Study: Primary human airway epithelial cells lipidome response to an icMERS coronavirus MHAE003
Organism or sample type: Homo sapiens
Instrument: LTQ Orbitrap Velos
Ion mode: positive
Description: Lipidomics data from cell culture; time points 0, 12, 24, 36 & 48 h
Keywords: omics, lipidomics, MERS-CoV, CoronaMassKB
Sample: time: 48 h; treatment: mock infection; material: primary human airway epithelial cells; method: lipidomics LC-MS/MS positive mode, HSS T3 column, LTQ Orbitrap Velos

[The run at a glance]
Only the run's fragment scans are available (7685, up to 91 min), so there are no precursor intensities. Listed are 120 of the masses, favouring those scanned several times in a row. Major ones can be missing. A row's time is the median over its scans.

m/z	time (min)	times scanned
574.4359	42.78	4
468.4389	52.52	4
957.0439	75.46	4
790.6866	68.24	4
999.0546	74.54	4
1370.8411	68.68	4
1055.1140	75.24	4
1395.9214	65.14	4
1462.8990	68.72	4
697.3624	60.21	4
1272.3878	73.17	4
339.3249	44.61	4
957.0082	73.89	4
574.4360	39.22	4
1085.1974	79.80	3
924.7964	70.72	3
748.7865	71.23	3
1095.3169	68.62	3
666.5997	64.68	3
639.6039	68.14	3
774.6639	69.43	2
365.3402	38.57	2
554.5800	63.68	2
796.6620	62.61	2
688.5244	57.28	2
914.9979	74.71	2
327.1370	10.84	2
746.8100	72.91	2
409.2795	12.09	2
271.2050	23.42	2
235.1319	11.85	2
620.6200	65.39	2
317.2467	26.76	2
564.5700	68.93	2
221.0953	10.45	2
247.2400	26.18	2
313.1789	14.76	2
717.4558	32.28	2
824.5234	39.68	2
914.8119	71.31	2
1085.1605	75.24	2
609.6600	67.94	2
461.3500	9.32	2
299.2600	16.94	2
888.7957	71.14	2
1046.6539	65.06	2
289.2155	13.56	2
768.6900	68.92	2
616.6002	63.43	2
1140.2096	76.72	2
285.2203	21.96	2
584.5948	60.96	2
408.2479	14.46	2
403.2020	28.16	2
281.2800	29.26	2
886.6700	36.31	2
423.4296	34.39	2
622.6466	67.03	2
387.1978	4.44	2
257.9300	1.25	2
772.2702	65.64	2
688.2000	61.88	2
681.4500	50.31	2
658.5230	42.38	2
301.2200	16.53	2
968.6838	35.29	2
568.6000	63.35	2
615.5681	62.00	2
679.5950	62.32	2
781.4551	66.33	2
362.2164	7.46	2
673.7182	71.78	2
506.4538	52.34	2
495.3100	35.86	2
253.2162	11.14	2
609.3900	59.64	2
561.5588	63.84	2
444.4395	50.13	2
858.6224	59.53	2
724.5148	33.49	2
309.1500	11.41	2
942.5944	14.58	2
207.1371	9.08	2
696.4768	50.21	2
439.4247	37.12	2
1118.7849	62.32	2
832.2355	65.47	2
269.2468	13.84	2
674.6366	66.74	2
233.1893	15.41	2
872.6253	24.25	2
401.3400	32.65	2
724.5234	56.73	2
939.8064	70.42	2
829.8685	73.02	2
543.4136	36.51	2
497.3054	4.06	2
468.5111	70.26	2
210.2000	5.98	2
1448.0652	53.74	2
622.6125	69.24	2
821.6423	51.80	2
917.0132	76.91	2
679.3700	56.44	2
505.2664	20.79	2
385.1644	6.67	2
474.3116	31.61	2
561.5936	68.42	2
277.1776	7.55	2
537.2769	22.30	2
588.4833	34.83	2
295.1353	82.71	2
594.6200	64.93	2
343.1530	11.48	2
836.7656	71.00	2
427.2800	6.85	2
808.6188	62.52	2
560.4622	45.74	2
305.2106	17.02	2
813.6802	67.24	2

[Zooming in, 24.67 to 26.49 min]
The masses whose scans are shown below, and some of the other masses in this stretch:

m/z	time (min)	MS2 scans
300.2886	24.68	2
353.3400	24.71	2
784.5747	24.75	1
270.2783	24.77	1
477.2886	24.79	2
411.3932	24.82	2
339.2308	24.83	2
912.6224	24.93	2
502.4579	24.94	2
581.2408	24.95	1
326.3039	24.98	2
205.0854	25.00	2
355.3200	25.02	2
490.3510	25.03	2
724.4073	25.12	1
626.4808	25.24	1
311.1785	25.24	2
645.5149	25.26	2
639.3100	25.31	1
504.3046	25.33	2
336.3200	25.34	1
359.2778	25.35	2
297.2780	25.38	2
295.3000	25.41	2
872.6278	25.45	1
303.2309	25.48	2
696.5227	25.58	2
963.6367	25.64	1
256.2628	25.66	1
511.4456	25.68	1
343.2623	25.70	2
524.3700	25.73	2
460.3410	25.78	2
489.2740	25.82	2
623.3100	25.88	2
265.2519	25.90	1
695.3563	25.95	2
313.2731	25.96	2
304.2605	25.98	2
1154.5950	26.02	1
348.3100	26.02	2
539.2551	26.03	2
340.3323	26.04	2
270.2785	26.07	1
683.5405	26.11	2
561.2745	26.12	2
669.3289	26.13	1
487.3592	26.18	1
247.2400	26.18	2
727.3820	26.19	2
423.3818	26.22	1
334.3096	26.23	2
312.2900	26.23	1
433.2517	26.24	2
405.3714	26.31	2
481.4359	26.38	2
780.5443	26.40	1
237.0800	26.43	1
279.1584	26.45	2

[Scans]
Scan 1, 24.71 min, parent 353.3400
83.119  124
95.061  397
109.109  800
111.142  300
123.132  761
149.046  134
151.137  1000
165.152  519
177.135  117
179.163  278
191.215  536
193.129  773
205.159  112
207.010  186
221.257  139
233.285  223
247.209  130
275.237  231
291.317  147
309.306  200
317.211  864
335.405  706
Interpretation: The ion is C23H45O2+. This scan alone may not settle the call. Some main peaks are unassigned, so the spectrum may be mixed.

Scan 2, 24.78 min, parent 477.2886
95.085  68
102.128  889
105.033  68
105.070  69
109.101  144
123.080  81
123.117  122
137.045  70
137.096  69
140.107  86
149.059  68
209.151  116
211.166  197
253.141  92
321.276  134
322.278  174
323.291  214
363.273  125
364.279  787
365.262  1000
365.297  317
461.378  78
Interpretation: Fragments with one fitting formula: 123.117 C9H15+, 109.101 C8H13+, 105.070 C8H9+, 102.128 C6H16N+, 95.085 C7H11+. No formula scored well. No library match.

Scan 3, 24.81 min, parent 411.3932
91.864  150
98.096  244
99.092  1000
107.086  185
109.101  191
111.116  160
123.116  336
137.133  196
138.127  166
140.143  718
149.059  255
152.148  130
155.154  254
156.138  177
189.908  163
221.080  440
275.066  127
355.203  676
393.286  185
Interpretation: Fragments with one fitting formula: 155.154 C9H19N2+, 140.143 C9H18N+, 138.127 C9H16N+, 137.133 C10H17+, 123.116 C9H15+, 111.116 C8H15+, 109.101 C8H13+, 107.086 C8H11+, 99.092 C5H11N2+, 98.096 C6H12N+. No formula scored well. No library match.

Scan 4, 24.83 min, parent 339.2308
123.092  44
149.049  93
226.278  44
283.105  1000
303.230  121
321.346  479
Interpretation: The ion is C23H31O2+. This scan alone may not settle the call. Some main peaks are unassigned, so the spectrum may be mixed.

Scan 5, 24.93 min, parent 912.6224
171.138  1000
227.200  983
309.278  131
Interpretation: Tentative composition C46H90NO16+.
Annotated peaks: 309.278: C20H37O2+; 227.200: C14H27O2+; 171.138: C10H19O2+

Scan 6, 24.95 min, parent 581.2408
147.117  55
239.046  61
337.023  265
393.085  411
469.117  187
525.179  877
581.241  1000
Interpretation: Precursor loses C4H8 to 525.179. Fragments with one fitting formula: 147.117 C11H15+. No formula scored well. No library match.

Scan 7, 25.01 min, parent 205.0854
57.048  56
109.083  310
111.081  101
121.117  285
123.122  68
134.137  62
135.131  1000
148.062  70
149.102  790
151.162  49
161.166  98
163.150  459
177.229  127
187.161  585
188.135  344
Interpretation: The ion is C12H13O3+. This scan alone may not settle the call. Some main peaks are unassigned, so the spectrum may be mixed.

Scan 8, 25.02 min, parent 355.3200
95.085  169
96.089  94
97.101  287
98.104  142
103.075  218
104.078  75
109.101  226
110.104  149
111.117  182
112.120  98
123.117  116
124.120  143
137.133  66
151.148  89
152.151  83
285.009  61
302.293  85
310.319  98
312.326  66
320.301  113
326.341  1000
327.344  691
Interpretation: Tentative composition C22H43O3+. This scan alone may not settle the call.

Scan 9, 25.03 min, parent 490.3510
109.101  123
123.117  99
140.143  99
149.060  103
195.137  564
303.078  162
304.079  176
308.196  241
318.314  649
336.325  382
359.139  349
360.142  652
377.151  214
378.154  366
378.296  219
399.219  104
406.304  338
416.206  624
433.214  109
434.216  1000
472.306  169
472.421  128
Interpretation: Fragments with one fitting formula: 140.143 C9H18N+, 123.117 C9H15+, 109.101 C8H13+. No formula scored well. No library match.

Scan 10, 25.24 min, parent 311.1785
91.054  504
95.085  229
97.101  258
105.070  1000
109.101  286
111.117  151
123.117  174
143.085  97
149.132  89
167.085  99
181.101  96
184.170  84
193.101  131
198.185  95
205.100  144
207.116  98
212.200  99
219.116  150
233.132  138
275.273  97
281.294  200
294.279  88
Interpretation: Precursor loses C6H6 to 233.132. Formula candidates: C24H23+ 0.65. If C24H23+: fragment formulas: 233.132 C18H17+, 219.116 C17H15+, 207.116 C16H15+, 205.100 C16H13+, 193.101 C15H13+, 181.101 C14H13+, 167.085 C13H11+, 143.085 C11H11+, 123.117 C9H15+, 111.117 C8H15+, 109.101 C8H13+, 105.070 C8H9+, 97.101 C7H13+, 95.085 C7H11+, 91.054 C7H7+. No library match.

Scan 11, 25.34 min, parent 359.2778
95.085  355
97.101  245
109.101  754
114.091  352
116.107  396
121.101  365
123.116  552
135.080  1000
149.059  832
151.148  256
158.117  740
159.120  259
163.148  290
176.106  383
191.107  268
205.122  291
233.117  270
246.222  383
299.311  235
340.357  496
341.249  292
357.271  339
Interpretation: Tentative composition C20H39O5+. Another ion of the same compound would help confirm this.

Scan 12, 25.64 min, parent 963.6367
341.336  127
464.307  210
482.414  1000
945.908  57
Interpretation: Tentative composition C46H97N2O14P2+. Another ion of the same compound would help confirm this.

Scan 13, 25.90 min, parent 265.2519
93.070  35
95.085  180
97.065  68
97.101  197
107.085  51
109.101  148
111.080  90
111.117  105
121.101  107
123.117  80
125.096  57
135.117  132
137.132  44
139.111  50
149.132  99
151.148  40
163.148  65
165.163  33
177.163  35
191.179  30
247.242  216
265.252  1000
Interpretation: The ion is C18H33O+. Class: Fatty Acyls.
Annotated peaks: 265.252: precursor; 247.242: C18H31+; 191.179: C14H23+; 177.163: C13H21+; 165.163: C12H21+; 163.148: C12H19+; 151.148: C11H19+; 149.132: C11H17+; 139.111: C9H15O+; 137.132: C10H17+; 135.117: C10H15+; 125.096: C8H13O+; 123.117: C9H15+; 121.101: C9H13+; 111.117: C8H15+; 111.080: C7H11O+; 109.101: C8H13+; 107.085: C8H11+; 97.101: C7H13+; 97.065: C6H9O+; 95.085: C7H11+; 93.070: C7H9+

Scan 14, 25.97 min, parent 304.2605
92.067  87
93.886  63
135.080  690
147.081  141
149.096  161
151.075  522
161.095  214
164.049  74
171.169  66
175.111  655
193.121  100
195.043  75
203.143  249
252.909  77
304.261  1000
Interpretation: The ion is C18H35NNaO+. Another ion of the same compound would help confirm this.

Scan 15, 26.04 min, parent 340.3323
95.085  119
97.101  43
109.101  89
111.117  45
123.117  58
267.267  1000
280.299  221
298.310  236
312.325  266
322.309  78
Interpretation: Fragments with one fitting formula: 123.117 C9H15+, 109.101 C8H13+, 95.085 C7H11+. Formula candidates: C20H42N3O+ 0.09. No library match.

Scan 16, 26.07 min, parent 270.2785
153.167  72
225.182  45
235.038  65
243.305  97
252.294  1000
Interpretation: Tentative composition C17H36NO+. This scan alone may not settle the call. Some main peaks are unassigned, so the spectrum may be mixed.

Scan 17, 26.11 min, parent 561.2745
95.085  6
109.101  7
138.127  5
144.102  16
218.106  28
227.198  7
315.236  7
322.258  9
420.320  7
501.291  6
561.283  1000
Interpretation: Fragments with one fitting formula: 138.127 C9H16N+, 109.101 C8H13+, 95.085 C7H11+. No formula scored well. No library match.

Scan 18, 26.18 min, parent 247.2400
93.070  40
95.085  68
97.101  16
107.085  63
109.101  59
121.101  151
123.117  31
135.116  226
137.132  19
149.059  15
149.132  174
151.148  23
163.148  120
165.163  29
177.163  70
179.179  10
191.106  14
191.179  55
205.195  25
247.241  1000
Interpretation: The ion is C18H31+.
Annotated peaks: 247.241: precursor; 205.195: C15H25+; 191.179: C14H23+; 179.179: C13H23+; 177.163: C13H21+; 165.163: C12H21+; 163.148: C12H19+; 151.148: C11H19+; 149.132: C11H17+; 137.132: C10H17+; 135.116: C10H15+; 123.117: C9H15+; 121.101: C9H13+; 109.101: C8H13+; 107.085: C8H11+; 97.101: C7H13+; 95.085: C7H11+; 93.070: C7H9+

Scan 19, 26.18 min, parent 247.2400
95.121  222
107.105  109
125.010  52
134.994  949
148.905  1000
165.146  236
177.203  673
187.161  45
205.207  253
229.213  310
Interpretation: The ion is C18H31+. This scan alone may not settle the call. Some main peaks are unassigned, so the spectrum may be mixed.

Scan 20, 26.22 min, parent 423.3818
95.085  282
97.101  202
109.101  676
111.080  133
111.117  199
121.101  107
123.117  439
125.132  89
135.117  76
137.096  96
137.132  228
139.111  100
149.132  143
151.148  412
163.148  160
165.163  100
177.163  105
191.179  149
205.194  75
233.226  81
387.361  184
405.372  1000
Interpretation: The ion is C27H51O3+.
Annotated peaks: 405.372: C27H49O2+; 387.361: C27H47O+; 233.226: C17H29+; 205.194: C15H25+; 191.179: C14H23+; 177.163: C13H21+; 165.163: C12H21+; 163.148: C12H19+; 151.148: C11H19+; 149.132: C11H17+; 139.111: C9H15O+; 137.132: C10H17+; 137.096: C9H13O+; 135.117: C10H15+; 125.132: C9H17+; 123.117: C9H15+; 121.101: C9H13+; 111.117: C8H15+; 111.080: C7H11O+; 109.101: C8H13+; 97.101: C7H13+; 95.085: C7H11+

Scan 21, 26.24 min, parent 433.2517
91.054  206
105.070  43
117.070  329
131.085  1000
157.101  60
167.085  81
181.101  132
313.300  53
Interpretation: Fragments with one fitting formula: 157.101 C12H13+, 131.085 C10H11+, 117.070 C9H9+, 91.054 C7H7+. Possible markers: 91.054 (benzyl or tropylium). Formula candidates: C20H37N2O8+ 0.14. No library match.

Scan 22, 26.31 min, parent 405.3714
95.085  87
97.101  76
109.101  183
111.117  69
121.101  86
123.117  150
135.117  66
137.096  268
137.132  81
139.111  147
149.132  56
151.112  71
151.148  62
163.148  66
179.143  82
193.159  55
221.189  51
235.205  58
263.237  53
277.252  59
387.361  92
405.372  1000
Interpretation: Tentative composition C27H49O2+.
Annotated peaks: 405.372: precursor; 387.361: C27H47O+; 277.252: C19H33O+; 263.237: C18H31O+; 235.205: C16H27O+; 221.189: C15H25O+; 193.159: C13H21O+; 179.143: C12H19O+; 163.148: C12H19+; 151.148: C11H19+; 151.112: C10H15O+; 149.132: C11H17+; 139.111: C9H15O+; 137.132: C10H17+; 137.096: C9H13O+; 135.117: C10H15+; 123.117: C9H15+; 121.101: C9H13+; 111.117: C8H15+; 109.101: C8H13+; 97.101: C7H13+; 95.085: C7H11+

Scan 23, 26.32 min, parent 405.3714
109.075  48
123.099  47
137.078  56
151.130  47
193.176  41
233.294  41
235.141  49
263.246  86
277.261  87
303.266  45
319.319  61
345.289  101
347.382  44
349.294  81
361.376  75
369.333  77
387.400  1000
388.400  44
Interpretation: Tentative composition C27H49O2+. This scan alone may not settle the call. Some main peaks are unassigned, so the spectrum may be mixed.

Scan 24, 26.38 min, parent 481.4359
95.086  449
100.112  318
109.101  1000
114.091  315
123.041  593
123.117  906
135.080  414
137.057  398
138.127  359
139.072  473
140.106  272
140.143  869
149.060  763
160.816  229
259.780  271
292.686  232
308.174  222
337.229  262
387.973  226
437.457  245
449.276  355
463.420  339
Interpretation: Fragments with one fitting formula: 140.143 C9H18N+, 138.127 C9H16N+, 123.117 C9H15+, 109.101 C8H13+, 100.112 C6H14N+, 95.086 C7H11+. Formula candidates: C29H57N2O3+ 0.09. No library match.

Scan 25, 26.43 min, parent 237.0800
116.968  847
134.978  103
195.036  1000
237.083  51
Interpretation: Likely inorganic or metal-containing ion.

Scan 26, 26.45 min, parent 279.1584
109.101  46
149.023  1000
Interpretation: [M+H]+ of C16H22O4; a weak lead is Dibutyl phthalate, CCCCOC(=O)c1ccccc1C(=O)OCCCC or something close to it.
Annotated peaks: 149.023: C8H5O3+; 109.101: C8H13+

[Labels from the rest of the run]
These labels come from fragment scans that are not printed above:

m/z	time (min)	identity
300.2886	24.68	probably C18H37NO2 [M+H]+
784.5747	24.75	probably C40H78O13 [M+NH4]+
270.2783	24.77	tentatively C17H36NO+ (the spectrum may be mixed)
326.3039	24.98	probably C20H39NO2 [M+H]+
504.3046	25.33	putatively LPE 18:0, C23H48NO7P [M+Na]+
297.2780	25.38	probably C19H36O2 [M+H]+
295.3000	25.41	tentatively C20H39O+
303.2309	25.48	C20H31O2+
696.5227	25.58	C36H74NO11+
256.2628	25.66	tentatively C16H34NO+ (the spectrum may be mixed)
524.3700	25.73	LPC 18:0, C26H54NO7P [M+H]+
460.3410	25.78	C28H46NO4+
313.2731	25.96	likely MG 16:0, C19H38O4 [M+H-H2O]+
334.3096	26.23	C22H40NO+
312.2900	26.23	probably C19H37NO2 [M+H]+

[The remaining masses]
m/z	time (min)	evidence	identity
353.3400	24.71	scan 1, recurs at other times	probably C23H45O2+ (the spectrum may be mixed) (perhaps background, or a peak's tail)
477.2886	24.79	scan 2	unknown
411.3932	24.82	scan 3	unknown
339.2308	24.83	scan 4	probably C23H31O2+ (the spectrum may be mixed)
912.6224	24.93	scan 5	tentatively C46H90NO16+
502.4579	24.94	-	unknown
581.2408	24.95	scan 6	unknown
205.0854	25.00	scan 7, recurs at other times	probably C12H13O3+ (the spectrum may be mixed) (perhaps background, or a peak's tail)
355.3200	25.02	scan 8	tentatively C22H43O3+
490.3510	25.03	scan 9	unknown
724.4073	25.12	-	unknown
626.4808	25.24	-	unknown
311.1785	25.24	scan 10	unknown
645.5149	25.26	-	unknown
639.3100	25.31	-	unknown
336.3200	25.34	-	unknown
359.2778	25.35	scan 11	tentatively C20H39O5+
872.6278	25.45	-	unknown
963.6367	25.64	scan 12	tentatively C46H97N2O14P2+
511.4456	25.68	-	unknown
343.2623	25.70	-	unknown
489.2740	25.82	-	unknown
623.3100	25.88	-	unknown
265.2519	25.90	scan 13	C18H33O+
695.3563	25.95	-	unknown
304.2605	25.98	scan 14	probably C18H35NNaO+
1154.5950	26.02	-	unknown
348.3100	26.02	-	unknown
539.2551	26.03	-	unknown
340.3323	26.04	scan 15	unknown
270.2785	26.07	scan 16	tentatively C17H36NO+ (the spectrum may be mixed)
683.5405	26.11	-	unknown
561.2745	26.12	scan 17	unknown
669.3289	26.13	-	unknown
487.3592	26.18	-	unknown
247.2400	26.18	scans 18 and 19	C18H31+
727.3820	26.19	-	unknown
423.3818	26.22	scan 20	C27H51O3+
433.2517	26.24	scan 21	unknown
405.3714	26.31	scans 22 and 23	tentatively C27H49O2+
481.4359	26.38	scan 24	unknown
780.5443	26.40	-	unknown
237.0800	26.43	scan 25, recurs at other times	probably an inorganic or metal-containing ion (perhaps background, or a peak's tail)
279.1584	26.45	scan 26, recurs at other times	tentatively Dibutyl phthalate or an isomer, C16H22O4 [M+H]+, usually a lab contaminant (perhaps background, or a peak's tail)